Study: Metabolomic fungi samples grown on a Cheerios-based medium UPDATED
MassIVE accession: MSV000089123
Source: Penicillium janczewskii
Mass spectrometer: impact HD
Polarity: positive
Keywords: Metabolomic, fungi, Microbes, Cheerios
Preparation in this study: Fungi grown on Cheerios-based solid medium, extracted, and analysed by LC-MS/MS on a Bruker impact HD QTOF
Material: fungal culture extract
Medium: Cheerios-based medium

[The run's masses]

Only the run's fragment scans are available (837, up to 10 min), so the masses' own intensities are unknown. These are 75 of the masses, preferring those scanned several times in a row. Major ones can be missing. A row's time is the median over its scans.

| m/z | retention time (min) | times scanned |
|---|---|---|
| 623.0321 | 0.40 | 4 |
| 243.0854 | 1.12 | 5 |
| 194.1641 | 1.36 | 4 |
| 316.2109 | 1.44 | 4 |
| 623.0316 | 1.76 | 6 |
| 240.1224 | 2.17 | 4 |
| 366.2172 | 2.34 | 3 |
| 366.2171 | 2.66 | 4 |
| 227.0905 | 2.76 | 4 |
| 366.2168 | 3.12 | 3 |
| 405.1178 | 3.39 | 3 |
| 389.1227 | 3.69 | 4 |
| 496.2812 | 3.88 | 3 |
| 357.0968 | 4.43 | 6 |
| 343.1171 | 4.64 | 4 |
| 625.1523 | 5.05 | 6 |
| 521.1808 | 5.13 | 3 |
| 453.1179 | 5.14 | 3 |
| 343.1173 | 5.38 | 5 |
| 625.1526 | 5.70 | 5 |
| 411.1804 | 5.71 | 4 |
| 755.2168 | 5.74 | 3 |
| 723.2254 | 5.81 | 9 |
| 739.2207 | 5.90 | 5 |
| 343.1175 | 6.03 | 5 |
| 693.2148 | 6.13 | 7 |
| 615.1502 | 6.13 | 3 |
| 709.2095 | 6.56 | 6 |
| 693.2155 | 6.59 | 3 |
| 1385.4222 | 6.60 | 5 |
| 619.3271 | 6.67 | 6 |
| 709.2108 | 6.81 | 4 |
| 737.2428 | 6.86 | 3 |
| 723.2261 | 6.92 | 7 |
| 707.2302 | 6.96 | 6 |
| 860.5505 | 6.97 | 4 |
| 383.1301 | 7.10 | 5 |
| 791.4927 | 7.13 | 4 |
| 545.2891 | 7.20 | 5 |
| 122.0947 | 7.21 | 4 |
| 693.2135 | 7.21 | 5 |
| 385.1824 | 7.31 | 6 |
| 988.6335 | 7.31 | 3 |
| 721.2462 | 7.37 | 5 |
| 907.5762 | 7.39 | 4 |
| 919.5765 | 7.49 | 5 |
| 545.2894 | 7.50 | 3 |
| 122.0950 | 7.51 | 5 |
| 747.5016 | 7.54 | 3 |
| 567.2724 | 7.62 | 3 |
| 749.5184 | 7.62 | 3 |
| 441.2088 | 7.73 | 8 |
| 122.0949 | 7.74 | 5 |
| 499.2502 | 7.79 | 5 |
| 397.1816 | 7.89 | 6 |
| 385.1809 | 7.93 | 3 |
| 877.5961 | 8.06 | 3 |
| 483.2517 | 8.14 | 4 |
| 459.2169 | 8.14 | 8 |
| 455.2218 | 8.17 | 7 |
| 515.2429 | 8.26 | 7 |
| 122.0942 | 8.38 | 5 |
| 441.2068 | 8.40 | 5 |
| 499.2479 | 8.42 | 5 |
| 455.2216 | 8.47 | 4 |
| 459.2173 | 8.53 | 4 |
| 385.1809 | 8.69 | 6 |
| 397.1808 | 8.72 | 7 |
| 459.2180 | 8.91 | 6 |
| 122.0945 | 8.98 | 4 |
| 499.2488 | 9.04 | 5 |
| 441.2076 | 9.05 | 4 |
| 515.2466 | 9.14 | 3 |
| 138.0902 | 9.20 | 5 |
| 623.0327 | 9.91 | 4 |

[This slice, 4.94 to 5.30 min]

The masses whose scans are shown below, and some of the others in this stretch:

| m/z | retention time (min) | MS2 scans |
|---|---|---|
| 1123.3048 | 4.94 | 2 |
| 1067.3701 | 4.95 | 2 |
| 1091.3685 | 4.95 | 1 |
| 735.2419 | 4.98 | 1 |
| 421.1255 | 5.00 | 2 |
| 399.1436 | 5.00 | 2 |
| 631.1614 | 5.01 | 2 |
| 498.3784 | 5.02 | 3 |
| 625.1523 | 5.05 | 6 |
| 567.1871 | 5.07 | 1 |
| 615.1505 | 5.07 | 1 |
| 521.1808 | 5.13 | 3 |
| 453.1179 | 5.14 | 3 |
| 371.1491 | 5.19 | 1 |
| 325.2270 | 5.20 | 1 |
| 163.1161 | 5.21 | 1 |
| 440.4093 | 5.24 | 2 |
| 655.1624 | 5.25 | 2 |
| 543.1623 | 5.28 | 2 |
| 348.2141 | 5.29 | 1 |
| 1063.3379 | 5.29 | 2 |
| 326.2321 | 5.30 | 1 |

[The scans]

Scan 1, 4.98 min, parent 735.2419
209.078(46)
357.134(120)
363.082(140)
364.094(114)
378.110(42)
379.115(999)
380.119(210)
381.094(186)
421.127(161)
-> Best ion formula, uncertain: C40H40NaO12+.
Peak assignments:
- 209.078 C9H14NaO4+
- 357.134 C20H21O6+

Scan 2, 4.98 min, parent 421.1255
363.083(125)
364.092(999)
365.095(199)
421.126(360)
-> [M+Na]+ of C22H22O7; best candidate, uncertain: COc1cc(C=C2Oc3c(ccc(OCC(C)=O)c3C)C2=O)cc(OC)c1OC. Class: Aurone flavonoids.
Ranked candidates for C22H22O7 [M+Na]+:
- COc1cc(C=C2Oc3c(ccc(OCC(C)=O)c3C)C2=O)cc(OC)c1OC 0.57
- other 0.43

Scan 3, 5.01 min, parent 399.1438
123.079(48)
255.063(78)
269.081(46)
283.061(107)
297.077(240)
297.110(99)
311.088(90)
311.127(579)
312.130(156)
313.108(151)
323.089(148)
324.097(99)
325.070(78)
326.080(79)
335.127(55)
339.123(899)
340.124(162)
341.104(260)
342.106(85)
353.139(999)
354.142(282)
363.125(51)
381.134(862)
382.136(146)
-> Elutes with scan 2, and the two masses fit one molecule, C22H22O7, as [M+Na]+ there and [M+H]+ here. That would make the ion C22H23O7+.
Peak assignments:
- 123.079 C8H11O+
- 255.063 C15H11O4+
- 269.081 C16H13O4+
- 283.061 C16H11O5+
- 297.077 C17H13O5+
- 297.110 C18H17O4+
- 311.088 C18H15O5+
- 311.127 C19H19O4+
- 313.108 C18H17O5+
- 323.089 C19H15O5+
- 325.070 C18H13O6+
- 335.127 C21H19O4+
- 339.123 C20H19O5+
- 353.139 C21H21O5+
- 381.134 C22H21O6+

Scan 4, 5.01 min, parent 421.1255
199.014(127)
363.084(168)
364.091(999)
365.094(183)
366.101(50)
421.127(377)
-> [M+Na]+ of C22H22O7; best candidate, uncertain: COc1cc(C=C2Oc3c(ccc(OCC(C)=O)c3C)C2=O)cc(OC)c1OC.
Ranked candidates for C22H22O7 [M+Na]+:
- COc1cc(C=C2Oc3c(ccc(OCC(C)=O)c3C)C2=O)cc(OC)c1OC 0.55
- other 0.45

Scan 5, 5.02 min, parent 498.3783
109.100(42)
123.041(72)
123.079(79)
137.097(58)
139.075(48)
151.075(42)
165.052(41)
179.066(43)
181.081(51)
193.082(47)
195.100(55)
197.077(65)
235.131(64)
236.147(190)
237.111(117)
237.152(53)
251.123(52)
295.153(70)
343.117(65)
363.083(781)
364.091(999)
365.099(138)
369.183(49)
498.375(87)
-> Best ion formula, uncertain: C28H52NO6+. A better scan would help confirm this. Some main peaks are unassigned, so the spectrum may be mixed.

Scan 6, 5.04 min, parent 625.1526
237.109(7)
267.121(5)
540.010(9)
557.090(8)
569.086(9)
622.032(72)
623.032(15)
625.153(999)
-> Losses from the precursor: C4H8 to 569.086, C5H8 to 557.090. Formula: undetermined. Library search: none.

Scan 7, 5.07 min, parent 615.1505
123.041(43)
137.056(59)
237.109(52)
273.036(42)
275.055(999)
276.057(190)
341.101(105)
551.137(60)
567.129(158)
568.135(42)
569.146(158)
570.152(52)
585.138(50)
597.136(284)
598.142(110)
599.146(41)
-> Losses from the precursor: H2O to 597.136, CH2O2 to 569.146. Ranked ion formulas (unconfirmed): C21H31N2O19+ 0.50. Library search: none.

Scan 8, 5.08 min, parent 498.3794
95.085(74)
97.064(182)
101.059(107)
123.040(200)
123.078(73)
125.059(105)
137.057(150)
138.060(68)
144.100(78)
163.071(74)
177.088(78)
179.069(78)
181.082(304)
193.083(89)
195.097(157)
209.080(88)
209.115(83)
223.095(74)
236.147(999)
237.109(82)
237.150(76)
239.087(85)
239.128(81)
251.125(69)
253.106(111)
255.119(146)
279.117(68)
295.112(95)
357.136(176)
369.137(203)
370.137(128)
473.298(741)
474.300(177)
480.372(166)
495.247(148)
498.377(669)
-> Best ion formula, uncertain: C28H52NO6+.

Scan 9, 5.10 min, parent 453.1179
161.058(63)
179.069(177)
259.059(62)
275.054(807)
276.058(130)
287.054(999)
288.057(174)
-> Best ion formula, uncertain: C24H21O9+.
Peak assignments:
- 161.058 C10H9O2+
- 179.069 C10H11O3+
- 259.059 C14H11O5+
- 275.054 C14H11O6+
- 287.054 C15H11O6+

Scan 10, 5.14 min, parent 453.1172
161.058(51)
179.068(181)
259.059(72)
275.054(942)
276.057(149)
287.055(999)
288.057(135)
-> Best ion formula, uncertain: C24H21O9+.
Peak assignments:
- 259.059 C14H11O5+
- 275.054 C14H11O6+
- 287.055 C15H11O6+

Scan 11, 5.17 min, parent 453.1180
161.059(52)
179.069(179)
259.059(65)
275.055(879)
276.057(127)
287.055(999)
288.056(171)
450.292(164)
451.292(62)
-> Best ion formula, uncertain: C24H21O9+.
Peak assignments:
- 161.059 C10H9O2+
- 179.069 C10H11O3+
- 259.059 C14H11O5+
- 275.055 C14H11O6+
- 287.055 C15H11O6+

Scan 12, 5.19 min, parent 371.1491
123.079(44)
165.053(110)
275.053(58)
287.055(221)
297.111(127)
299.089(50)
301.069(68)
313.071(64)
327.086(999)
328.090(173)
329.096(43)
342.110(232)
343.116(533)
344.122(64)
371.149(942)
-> Likely formula C21H22O6 ([M+H]+, ion C21H23O6+).
Peak assignments:
- 123.079 C8H11O+
- 275.053 C14H11O6+
- 287.055 C15H11O6+
- 297.111 C18H17O4+
- 299.089 C17H15O5+
- 301.069 C16H13O6+
- 313.071 C17H13O6+
- 327.086 C18H15O6+
- 342.110 C19H18O6+•
- 343.116 C19H19O6+
- 371.149 C21H23O6+ precursor
Ranked candidates for C21H22O6 [M+H]+:
- CCC1=C(O)c2c(oc(-c3ccc(O)c(O)c3)cc2=O)C(CC)(CC)C1=O 0.43
- other 0.57

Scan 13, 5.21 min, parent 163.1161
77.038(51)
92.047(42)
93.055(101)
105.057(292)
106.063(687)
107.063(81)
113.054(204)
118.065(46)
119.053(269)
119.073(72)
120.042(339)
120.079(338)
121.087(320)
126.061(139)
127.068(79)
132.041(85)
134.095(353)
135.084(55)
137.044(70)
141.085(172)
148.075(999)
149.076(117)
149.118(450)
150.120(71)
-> Formula: undetermined. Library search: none.

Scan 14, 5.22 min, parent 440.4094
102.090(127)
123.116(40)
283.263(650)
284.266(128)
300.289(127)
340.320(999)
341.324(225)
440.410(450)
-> Likely formula C27H53NO3 ([M+H]+, ion C27H54NO3+). Class: Fatty Acyls.
Peak assignments:
- 123.116 C9H15+
- 283.263 C18H35O2+
- 300.289 C18H38NO2+
- 340.320 C21H42NO2+
- 440.410 C27H54NO3+ precursor
Ranked candidates for C27H53NO3 [M+H]+:
- CCCCCCCCCCCCCCCC(=O)OCCN1C(C)(C)CC(O)CC1(C)C (in silico) 0.21
- other 0.79

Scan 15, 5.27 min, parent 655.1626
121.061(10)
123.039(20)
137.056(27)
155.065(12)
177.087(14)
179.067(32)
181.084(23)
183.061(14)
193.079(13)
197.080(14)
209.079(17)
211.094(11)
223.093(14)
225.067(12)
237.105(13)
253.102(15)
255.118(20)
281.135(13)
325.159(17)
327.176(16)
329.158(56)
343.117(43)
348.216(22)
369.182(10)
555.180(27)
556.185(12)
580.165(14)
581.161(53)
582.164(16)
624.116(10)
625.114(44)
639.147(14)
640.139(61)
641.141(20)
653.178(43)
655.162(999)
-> Losses from the precursor: CH5N to 624.116, C2H2O3 to 581.161. Formula: undetermined. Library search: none.

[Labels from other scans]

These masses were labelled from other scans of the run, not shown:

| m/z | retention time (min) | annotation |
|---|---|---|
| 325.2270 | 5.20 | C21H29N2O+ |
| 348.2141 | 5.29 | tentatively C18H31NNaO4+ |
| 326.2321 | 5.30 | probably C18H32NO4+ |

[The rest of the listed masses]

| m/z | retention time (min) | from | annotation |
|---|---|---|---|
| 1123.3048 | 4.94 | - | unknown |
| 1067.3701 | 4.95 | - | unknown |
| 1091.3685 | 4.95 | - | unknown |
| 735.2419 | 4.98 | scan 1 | tentatively C40H40NaO12+ |
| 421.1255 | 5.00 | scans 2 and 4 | tentatively COc1cc(C=C2Oc3c(ccc(OCC(C)=O)c3C)C2=O)cc(OC)c1OC, C22H22O7 [M+Na]+ |
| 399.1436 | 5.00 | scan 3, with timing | probably [M+H]+ of the molecule that gives 421.1255 (C22H22O7) |
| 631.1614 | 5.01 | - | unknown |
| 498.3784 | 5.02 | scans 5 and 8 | tentatively C28H52NO6+ (the spectrum may be mixed) |
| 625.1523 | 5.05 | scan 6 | unknown |
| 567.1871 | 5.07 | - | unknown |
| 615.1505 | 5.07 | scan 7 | unknown |
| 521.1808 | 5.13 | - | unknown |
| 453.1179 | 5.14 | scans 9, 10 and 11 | tentatively C24H21O9+ |
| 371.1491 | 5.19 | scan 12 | probably C21H22O6 [M+H]+ |
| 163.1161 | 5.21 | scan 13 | unknown |
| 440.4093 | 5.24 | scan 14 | probably C27H53NO3 [M+H]+ |
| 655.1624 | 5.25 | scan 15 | unknown |
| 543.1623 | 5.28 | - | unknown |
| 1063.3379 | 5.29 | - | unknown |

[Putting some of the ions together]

- At 5.00 min, 2 masses probably come from one molecule, tentatively COc1cc(C=C2Oc3c(ccc(OCC(C)=O)c3C)C2=O)cc(OC)c1OC (C22H22O7): 421.1255 [M+Na]+ and 399.1436 [M+H]+.